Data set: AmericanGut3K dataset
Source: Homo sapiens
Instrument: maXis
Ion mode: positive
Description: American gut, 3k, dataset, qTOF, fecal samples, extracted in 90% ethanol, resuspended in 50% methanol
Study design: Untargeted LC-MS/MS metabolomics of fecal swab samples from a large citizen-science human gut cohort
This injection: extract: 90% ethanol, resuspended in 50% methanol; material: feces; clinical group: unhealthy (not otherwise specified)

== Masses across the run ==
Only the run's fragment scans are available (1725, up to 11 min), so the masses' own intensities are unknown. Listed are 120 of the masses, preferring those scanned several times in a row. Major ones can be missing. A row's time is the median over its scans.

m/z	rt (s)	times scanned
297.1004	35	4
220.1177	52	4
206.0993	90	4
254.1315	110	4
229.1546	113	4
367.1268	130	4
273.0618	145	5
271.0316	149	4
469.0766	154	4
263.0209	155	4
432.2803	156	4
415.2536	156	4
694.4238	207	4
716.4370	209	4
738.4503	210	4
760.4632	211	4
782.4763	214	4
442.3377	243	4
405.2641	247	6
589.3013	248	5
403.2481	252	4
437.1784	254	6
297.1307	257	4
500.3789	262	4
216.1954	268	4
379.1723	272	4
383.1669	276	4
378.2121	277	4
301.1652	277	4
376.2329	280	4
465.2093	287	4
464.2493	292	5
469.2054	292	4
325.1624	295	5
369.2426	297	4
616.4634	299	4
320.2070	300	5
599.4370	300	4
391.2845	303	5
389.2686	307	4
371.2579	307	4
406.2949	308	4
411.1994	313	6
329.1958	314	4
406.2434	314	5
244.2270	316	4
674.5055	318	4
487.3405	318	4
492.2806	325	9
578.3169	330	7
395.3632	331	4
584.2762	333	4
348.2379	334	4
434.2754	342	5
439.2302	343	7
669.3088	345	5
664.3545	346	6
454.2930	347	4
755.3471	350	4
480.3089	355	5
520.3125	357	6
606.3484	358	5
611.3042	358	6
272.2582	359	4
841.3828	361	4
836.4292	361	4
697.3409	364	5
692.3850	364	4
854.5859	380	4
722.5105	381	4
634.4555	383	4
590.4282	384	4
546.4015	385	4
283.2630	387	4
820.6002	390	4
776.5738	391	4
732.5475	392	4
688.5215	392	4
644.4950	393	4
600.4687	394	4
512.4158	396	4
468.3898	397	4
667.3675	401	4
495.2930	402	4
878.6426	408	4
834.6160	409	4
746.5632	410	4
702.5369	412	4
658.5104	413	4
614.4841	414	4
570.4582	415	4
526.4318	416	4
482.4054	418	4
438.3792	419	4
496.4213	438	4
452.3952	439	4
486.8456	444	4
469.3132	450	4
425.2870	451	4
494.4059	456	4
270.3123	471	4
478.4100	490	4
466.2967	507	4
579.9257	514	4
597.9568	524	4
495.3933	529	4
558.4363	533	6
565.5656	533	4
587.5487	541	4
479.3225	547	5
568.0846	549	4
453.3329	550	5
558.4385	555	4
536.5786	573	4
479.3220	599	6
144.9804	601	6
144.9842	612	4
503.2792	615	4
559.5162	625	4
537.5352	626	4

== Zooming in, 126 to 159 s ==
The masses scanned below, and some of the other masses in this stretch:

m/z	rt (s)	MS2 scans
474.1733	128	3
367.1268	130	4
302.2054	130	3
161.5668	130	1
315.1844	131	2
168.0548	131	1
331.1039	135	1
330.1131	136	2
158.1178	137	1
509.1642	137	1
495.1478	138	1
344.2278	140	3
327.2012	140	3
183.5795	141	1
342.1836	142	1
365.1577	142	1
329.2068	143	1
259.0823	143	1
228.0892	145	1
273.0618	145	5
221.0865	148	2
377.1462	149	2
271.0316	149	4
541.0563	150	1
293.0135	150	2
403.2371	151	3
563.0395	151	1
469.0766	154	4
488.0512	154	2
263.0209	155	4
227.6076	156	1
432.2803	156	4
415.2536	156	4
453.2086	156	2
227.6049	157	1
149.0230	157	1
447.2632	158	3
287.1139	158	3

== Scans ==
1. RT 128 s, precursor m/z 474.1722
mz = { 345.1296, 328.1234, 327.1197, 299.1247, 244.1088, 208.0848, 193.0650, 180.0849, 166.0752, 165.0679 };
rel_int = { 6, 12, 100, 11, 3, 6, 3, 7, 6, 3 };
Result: Formula C20H23N7O7, ion [M+H]+. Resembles Folinic acid (N=c1nc(O)c2c([nH]1)NCC(CNc1ccc(C(=O)NC(CCC(=O)O)C(=O)O)cc1)N2C=O) but not peak for peak; possibly an isomer. Compound class: Organoheterocyclic compounds / Pteridines and derivatives.

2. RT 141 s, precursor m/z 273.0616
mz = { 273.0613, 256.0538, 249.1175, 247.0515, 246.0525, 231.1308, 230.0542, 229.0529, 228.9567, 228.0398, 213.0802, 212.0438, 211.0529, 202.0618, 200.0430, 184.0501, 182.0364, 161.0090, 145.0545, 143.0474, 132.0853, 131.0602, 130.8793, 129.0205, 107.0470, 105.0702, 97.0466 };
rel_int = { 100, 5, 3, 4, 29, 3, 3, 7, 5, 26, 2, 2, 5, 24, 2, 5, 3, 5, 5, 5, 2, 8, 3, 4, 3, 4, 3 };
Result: Ion C12H9N4O4+, likely [M+H]+ of C12H8N4O4; structure open.
Peak formulas, by exact mass: 107.0470 = C5H5N3+•; 131.0602 = C8H7N2+; 143.0474 = C8H5N3+•; 184.0501 = C10H6N3O+; 202.0618 = C10H8N3O2+; 212.0438 = C11H6N3O2+; 228.0398 = C11H6N3O3+; 273.0613 = C12H9N4O4+ (precursor)

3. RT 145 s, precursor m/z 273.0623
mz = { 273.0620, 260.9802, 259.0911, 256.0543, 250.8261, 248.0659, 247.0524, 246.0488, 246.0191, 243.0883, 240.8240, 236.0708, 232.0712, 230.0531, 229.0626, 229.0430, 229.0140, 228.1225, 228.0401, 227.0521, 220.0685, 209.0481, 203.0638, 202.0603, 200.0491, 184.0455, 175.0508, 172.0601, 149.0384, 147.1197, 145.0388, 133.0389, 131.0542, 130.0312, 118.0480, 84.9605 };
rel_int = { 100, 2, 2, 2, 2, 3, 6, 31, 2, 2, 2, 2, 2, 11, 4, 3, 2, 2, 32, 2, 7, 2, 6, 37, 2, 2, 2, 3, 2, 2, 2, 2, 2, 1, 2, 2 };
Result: Ion C12H9N4O4+, likely [M+H]+ of C12H8N4O4; structure open. A better scan would help confirm this.
Peak formulas, by exact mass: 133.0389 = C7H5N2O+; 145.0388 = C8H5N2O+; 175.0508 = C9H7N2O2+; 202.0603 = C10H8N3O2+; 228.0401 = C11H6N3O3+; 273.0620 = C12H9N4O4+ (precursor)

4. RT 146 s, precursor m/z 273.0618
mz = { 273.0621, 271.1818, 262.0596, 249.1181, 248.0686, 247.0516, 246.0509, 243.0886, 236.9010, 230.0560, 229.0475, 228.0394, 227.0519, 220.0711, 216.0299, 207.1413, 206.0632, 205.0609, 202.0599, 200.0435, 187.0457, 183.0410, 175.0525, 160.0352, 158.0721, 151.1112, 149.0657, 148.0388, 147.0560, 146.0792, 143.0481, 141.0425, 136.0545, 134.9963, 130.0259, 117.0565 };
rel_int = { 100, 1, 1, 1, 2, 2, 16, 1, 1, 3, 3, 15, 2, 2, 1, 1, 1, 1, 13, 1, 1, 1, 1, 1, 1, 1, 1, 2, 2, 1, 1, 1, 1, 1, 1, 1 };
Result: Ion C12H9N4O4+, likely [M+H]+ of C12H8N4O4; structure open.
Peak formulas, by exact mass: 143.0481 = C10H7O+; 147.0560 = C8H7N2O+; 148.0388 = C8H6NO2+; 202.0599 = C10H8N3O2+; 205.0609 = C10H9N2O3+; 216.0299 = C11H6NO4+; 228.0394 = C11H6N3O3+; 229.0475 = C11H7N3O3+•; 230.0560 = C11H8N3O3+; 246.0509 = C11H8N3O4+; 273.0621 = C12H9N4O4+ (precursor)
Possible structures for C12H8N4O4 [M+H]+ (probability): 0.25 10-methyl-2,4-dioxobenzo[g]pteridine-7-carboxylic acid, Cn1c2nc(=O)[nH]c(=O)c-2nc2cc(C(=O)O)ccc21; 0.18 7-methyl-2,4-dioxo-1H-benzo[g]pteridine-8-carboxylic acid, Cc1cc2nc3c(=O)[nH]c(=O)[nH]c3nc2cc1C(=O)O; 0.11 8-methyl-2,4-dioxo-1H-benzo[g]pteridine-7-carboxylic acid, Cc1cc2nc3[nH]c(=O)[nH]c(=O)c3nc2cc1C(=O)O; 0.05 4-(2,6-dioxo-3,5-dihydropurin-8-yl)benzoic acid, O=C1NC(=O)C2N=C(c3ccc(C(=O)O)cc3)N=C2N1; 0.41 not listed

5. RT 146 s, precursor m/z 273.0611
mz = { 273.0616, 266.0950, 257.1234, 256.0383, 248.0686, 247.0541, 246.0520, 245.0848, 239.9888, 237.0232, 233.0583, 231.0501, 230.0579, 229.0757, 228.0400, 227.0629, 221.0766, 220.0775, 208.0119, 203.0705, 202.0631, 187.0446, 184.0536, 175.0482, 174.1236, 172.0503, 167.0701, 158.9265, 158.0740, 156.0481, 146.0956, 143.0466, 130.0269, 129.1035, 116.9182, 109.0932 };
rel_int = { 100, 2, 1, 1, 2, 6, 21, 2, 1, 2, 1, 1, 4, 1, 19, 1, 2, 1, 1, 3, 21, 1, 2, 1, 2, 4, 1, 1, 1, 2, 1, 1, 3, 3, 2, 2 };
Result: Tentative composition C12H9N4O4+. A better scan would help confirm this.

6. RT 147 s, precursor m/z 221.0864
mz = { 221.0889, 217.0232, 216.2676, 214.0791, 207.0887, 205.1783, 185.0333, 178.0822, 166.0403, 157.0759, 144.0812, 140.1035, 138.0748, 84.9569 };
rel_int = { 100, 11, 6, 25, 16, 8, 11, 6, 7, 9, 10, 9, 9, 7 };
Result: Small ions: 157.0759 C10H9N2+, 144.0812 C10H10N+.

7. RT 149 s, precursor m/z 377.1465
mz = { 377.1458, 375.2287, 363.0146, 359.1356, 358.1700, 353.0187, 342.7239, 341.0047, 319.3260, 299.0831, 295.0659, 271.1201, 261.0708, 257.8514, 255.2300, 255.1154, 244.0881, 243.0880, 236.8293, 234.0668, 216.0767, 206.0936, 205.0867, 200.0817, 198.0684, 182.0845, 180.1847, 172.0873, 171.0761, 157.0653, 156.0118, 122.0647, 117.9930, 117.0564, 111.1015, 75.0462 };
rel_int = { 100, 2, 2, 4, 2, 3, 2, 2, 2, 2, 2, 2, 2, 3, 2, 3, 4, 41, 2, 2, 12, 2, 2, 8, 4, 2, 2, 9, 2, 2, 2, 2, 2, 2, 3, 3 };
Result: [M+H]+ of C17H20N4O6; best candidate, uncertain: Riboflavin, Cc1cc2nc3c(=O)[nH]c(=O)nc-3n(CC(O)C(O)C(O)CO)c2cc1C.
Peak formulas, by exact mass: 157.0653 = C11H9O+; 171.0761 = C7H11N2O3+; 172.0873 = C10H10N3+; 200.0817 = C11H10N3O+; 205.0867 = C12H13O3+; 216.0767 = C11H10N3O2+; 243.0880 = C12H11N4O2+; 295.0659 = C11H11N4O6+; 359.1356 = C17H19N4O5+; 377.1458 = C17H21N4O6+ (precursor)
Possible structures for C17H20N4O6 [M+H]+ (probability): 0.61 Riboflavin, Cc1cc2nc3c(=O)[nH]c(=O)nc-3n(CC(O)C(O)C(O)CO)c2cc1C; 0.08 Cc1ccc2c(nc3c(=O)[nH]c(=O)nc-3n2CC(O)C(O)C(O)CO)c1C; 0.31 not listed

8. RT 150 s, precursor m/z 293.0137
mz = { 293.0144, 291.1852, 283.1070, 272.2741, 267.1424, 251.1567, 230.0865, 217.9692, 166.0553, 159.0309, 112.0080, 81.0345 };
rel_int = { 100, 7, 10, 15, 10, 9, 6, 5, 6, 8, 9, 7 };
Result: Tentative composition C9H10N4NaO2S2+. Another ion of the same compound would help confirm this.

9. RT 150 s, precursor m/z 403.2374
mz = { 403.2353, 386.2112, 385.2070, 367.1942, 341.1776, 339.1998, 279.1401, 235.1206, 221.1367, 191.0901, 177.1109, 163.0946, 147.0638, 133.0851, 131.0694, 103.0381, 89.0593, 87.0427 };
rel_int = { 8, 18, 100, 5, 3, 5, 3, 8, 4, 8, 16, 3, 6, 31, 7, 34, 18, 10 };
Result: Probably not a sample metabolite as such: magnesium adduct ion, MgC14H36N4O6Na+.

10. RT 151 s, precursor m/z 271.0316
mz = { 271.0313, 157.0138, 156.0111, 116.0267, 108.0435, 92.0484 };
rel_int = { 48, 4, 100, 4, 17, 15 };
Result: sulfamethizole, C9H10N4O2S2, [M+H]+, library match (level 2). SMILES Cc1nnc(NS(=O)(=O)c2ccc(N)cc2)s1.
Peak formulas, by exact mass: 92.0484 = C6H6N+; 108.0435 = C6H6NO+; 116.0267 = C3H6N3S+; 156.0111 = C6H6NO2S+; 271.0313 = C9H11N4O2S2+ (precursor)

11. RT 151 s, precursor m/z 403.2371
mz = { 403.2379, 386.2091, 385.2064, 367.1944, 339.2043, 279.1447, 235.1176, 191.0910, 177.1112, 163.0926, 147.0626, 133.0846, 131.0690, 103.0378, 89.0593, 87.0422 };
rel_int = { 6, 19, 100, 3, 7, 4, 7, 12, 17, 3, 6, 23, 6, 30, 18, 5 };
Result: Probably not a sample metabolite as such: magnesium adduct ion, MgC14H36N4O6Na+.

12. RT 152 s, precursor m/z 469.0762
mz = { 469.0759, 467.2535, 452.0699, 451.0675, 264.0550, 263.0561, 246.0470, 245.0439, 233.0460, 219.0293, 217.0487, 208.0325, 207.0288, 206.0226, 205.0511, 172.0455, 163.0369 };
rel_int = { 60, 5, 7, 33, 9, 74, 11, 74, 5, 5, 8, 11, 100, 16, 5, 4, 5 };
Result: Putatively cromolyn (C23H16O11, [M+H]+): O=C(O)c1cc(=O)c2c(OCC(O)COc3cccc4oc(C(=O)O)cc(=O)c34)cccc2o1.
Peak formulas, by exact mass: 207.0288 = C10H7O5+; 217.0487 = C12H9O4+; 219.0293 = C11H7O5+; 245.0439 = C13H9O5+; 263.0561 = C13H11O6+; 451.0675 = C23H15O10+; 469.0759 = C23H17O11+ (precursor)

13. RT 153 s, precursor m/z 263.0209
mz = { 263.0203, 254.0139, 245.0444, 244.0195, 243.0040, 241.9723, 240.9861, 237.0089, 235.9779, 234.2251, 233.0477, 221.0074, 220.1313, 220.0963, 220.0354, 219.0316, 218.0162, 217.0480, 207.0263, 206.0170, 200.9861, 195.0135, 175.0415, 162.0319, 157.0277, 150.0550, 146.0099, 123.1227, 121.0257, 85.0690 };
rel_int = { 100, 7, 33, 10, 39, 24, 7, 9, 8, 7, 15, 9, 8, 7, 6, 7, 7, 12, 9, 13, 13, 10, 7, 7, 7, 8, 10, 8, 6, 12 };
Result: Tentative composition C12H8ClN2O3+. A better scan would help confirm this.

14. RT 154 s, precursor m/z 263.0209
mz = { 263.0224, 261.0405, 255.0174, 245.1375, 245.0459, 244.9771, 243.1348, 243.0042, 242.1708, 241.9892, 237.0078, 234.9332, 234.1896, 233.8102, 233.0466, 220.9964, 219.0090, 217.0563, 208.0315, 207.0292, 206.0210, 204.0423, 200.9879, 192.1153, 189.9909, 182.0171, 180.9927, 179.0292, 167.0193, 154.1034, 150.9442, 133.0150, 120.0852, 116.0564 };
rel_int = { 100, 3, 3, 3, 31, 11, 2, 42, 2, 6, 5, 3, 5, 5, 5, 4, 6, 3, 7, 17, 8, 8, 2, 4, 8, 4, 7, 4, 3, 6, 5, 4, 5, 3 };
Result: Tentative composition C12H8ClN2O3+. A better scan would help confirm this. Much of the strong signal is not assigned to this ion.

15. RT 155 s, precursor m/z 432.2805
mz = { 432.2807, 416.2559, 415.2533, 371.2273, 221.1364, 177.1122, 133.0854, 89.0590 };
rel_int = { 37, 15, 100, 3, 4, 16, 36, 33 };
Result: Likely Nonaethylene glycol, OCCOCCOCCOCCOCCOCCOCCOCCOCCO (C18H38O10, [M+NH4]+). Class: Organooxygen compounds.
Peak formulas, by exact mass: 89.0590 = C4H9O2+; 133.0854 = C6H13O3+; 415.2533 = C18H39O10+; 432.2807 = C18H42NO10+ (precursor)
Possible structures for C18H38O10 [M+NH4]+ (probability): 0.87 Nonaethylene glycol, OCCOCCOCCOCCOCCOCCOCCOCCOCCO; 0.13 not listed

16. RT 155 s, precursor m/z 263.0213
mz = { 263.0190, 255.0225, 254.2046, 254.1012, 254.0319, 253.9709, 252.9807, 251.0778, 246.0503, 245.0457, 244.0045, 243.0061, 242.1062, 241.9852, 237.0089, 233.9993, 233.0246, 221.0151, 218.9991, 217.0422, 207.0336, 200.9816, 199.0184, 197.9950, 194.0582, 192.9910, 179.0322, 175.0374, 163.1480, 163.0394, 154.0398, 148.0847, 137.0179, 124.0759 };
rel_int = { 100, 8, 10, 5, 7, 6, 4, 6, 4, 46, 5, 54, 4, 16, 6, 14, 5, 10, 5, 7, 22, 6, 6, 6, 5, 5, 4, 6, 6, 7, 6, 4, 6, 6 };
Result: Unassigned.

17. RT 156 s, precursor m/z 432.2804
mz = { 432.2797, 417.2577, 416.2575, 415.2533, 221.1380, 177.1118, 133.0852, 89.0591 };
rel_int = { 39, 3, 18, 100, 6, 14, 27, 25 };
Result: Likely Nonaethylene glycol, OCCOCCOCCOCCOCCOCCOCCOCCOCCO (C18H38O10, [M+NH4]+).
Peak formulas, by exact mass: 89.0591 = C4H9O2+; 133.0852 = C6H13O3+; 221.1380 = C10H21O5+; 415.2533 = C18H39O10+; 432.2797 = C18H42NO10+ (precursor)
Possible structures for C18H38O10 [M+NH4]+ (probability): 0.87 Nonaethylene glycol, OCCOCCOCCOCCOCCOCCOCCOCCOCCO; 0.13 not listed

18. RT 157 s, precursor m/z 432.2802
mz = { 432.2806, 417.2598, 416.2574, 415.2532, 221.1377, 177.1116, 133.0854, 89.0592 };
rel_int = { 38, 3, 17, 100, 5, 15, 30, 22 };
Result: Likely Nonaethylene glycol, OCCOCCOCCOCCOCCOCCOCCOCCOCCO (C18H38O10, [M+NH4]+). Class: Organooxygen compounds.
Peak formulas, by exact mass: 89.0592 = C4H9O2+; 133.0854 = C6H13O3+; 221.1377 = C10H21O5+; 415.2532 = C18H39O10+; 432.2806 = C18H42NO10+ (precursor)
Possible structures for C18H38O10 [M+NH4]+ (probability): 0.87 Nonaethylene glycol, OCCOCCOCCOCCOCCOCCOCCOCCOCCO; 0.13 not listed

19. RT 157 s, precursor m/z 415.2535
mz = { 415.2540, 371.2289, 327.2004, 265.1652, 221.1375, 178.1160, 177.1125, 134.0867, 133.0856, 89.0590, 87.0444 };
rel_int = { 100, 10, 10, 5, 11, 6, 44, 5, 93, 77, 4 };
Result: Elutes with scan 15, and together they fit one molecule, C18H38O10, as [M+NH4]+ there and [M+H]+ here. [M+H]+, C18H38O10, OCCOCCOCCOCCOCCOCCOCCOCCOCCO, Nonaethylene glycol [level 2]. Belongs to Organic oxygen compounds > Organooxygen compounds.
Peak formulas, by exact mass: 87.0444 = C4H7O2+; 89.0590 = C4H9O2+; 133.0856 = C6H13O3+; 221.1375 = C10H21O5+; 265.1652 = C12H25O6+; 327.2004 = C14H31O8+; 371.2289 = C16H35O9+; 415.2540 = C18H39O10+ (precursor)

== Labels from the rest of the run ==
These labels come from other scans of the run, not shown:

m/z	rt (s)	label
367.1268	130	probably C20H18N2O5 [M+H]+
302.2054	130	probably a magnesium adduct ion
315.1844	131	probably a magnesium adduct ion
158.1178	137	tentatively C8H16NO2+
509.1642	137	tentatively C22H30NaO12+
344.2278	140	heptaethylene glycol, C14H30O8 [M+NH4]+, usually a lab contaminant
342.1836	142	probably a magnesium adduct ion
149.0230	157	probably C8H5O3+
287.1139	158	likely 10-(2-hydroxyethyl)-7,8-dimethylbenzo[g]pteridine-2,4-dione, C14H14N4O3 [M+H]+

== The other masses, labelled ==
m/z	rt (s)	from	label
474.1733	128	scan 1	tentatively Folinic acid or an isomer, C20H23N7O7 [M+H]+
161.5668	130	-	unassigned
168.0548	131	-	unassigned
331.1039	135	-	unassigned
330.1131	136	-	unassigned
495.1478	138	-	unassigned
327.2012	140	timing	probably [M+H]+ of the molecule that gives 344.2278 (heptaethylene glycol), usually a lab contaminant
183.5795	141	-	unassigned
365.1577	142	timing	probably [M+K]+ of the molecule that gives 344.2278 (heptaethylene glycol), usually a lab contaminant
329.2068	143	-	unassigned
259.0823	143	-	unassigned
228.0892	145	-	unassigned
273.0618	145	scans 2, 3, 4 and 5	probably C12H8N4O4 [M+H]+
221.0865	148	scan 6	unassigned
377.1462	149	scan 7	tentatively Riboflavin, C17H20N4O6 [M+H]+
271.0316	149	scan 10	putatively sulfamethizole, C9H10N4O2S2 [M+H]+, often an added standard
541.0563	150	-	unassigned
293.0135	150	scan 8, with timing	probably [M+Na]+ of the molecule that gives 271.0316 (putatively sulfamethizole), often an added standard
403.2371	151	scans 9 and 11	probably a magnesium adduct ion
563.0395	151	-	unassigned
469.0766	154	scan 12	putatively cromolyn, C23H16O11 [M+H]+
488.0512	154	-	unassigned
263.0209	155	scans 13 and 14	tentatively C12H8ClN2O3+
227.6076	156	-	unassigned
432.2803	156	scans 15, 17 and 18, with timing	probably [M+NH4]+ of the molecule that gives 415.2536 (putatively Nonaethylene glycol), usually a lab contaminant
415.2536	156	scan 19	putatively Nonaethylene glycol, C18H38O10 [M+H]+, usually a lab contaminant
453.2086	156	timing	probably [M+K]+ of the molecule that gives 415.2536 (putatively Nonaethylene glycol), usually a lab contaminant
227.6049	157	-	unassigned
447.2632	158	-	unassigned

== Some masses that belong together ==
- At 140 s, 3 masses probably come from one molecule, heptaethylene glycol (C14H30O8), usually a lab contaminant: 344.2278 [M+NH4]+, 327.2012 [M+H]+ and 365.1577 [M+K]+.
- At 149 s, 2 masses probably come from one molecule, putatively sulfamethizole (C9H10N4O2S2), often an added standard: 271.0316 [M+H]+ and 293.0135 [M+Na]+.
- At 156 s, 3 masses probably come from one molecule, putatively Nonaethylene glycol (C18H38O10), usually a lab contaminant: 415.2536 [M+H]+, 432.2803 [M+NH4]+ and 453.2086 [M+K]+.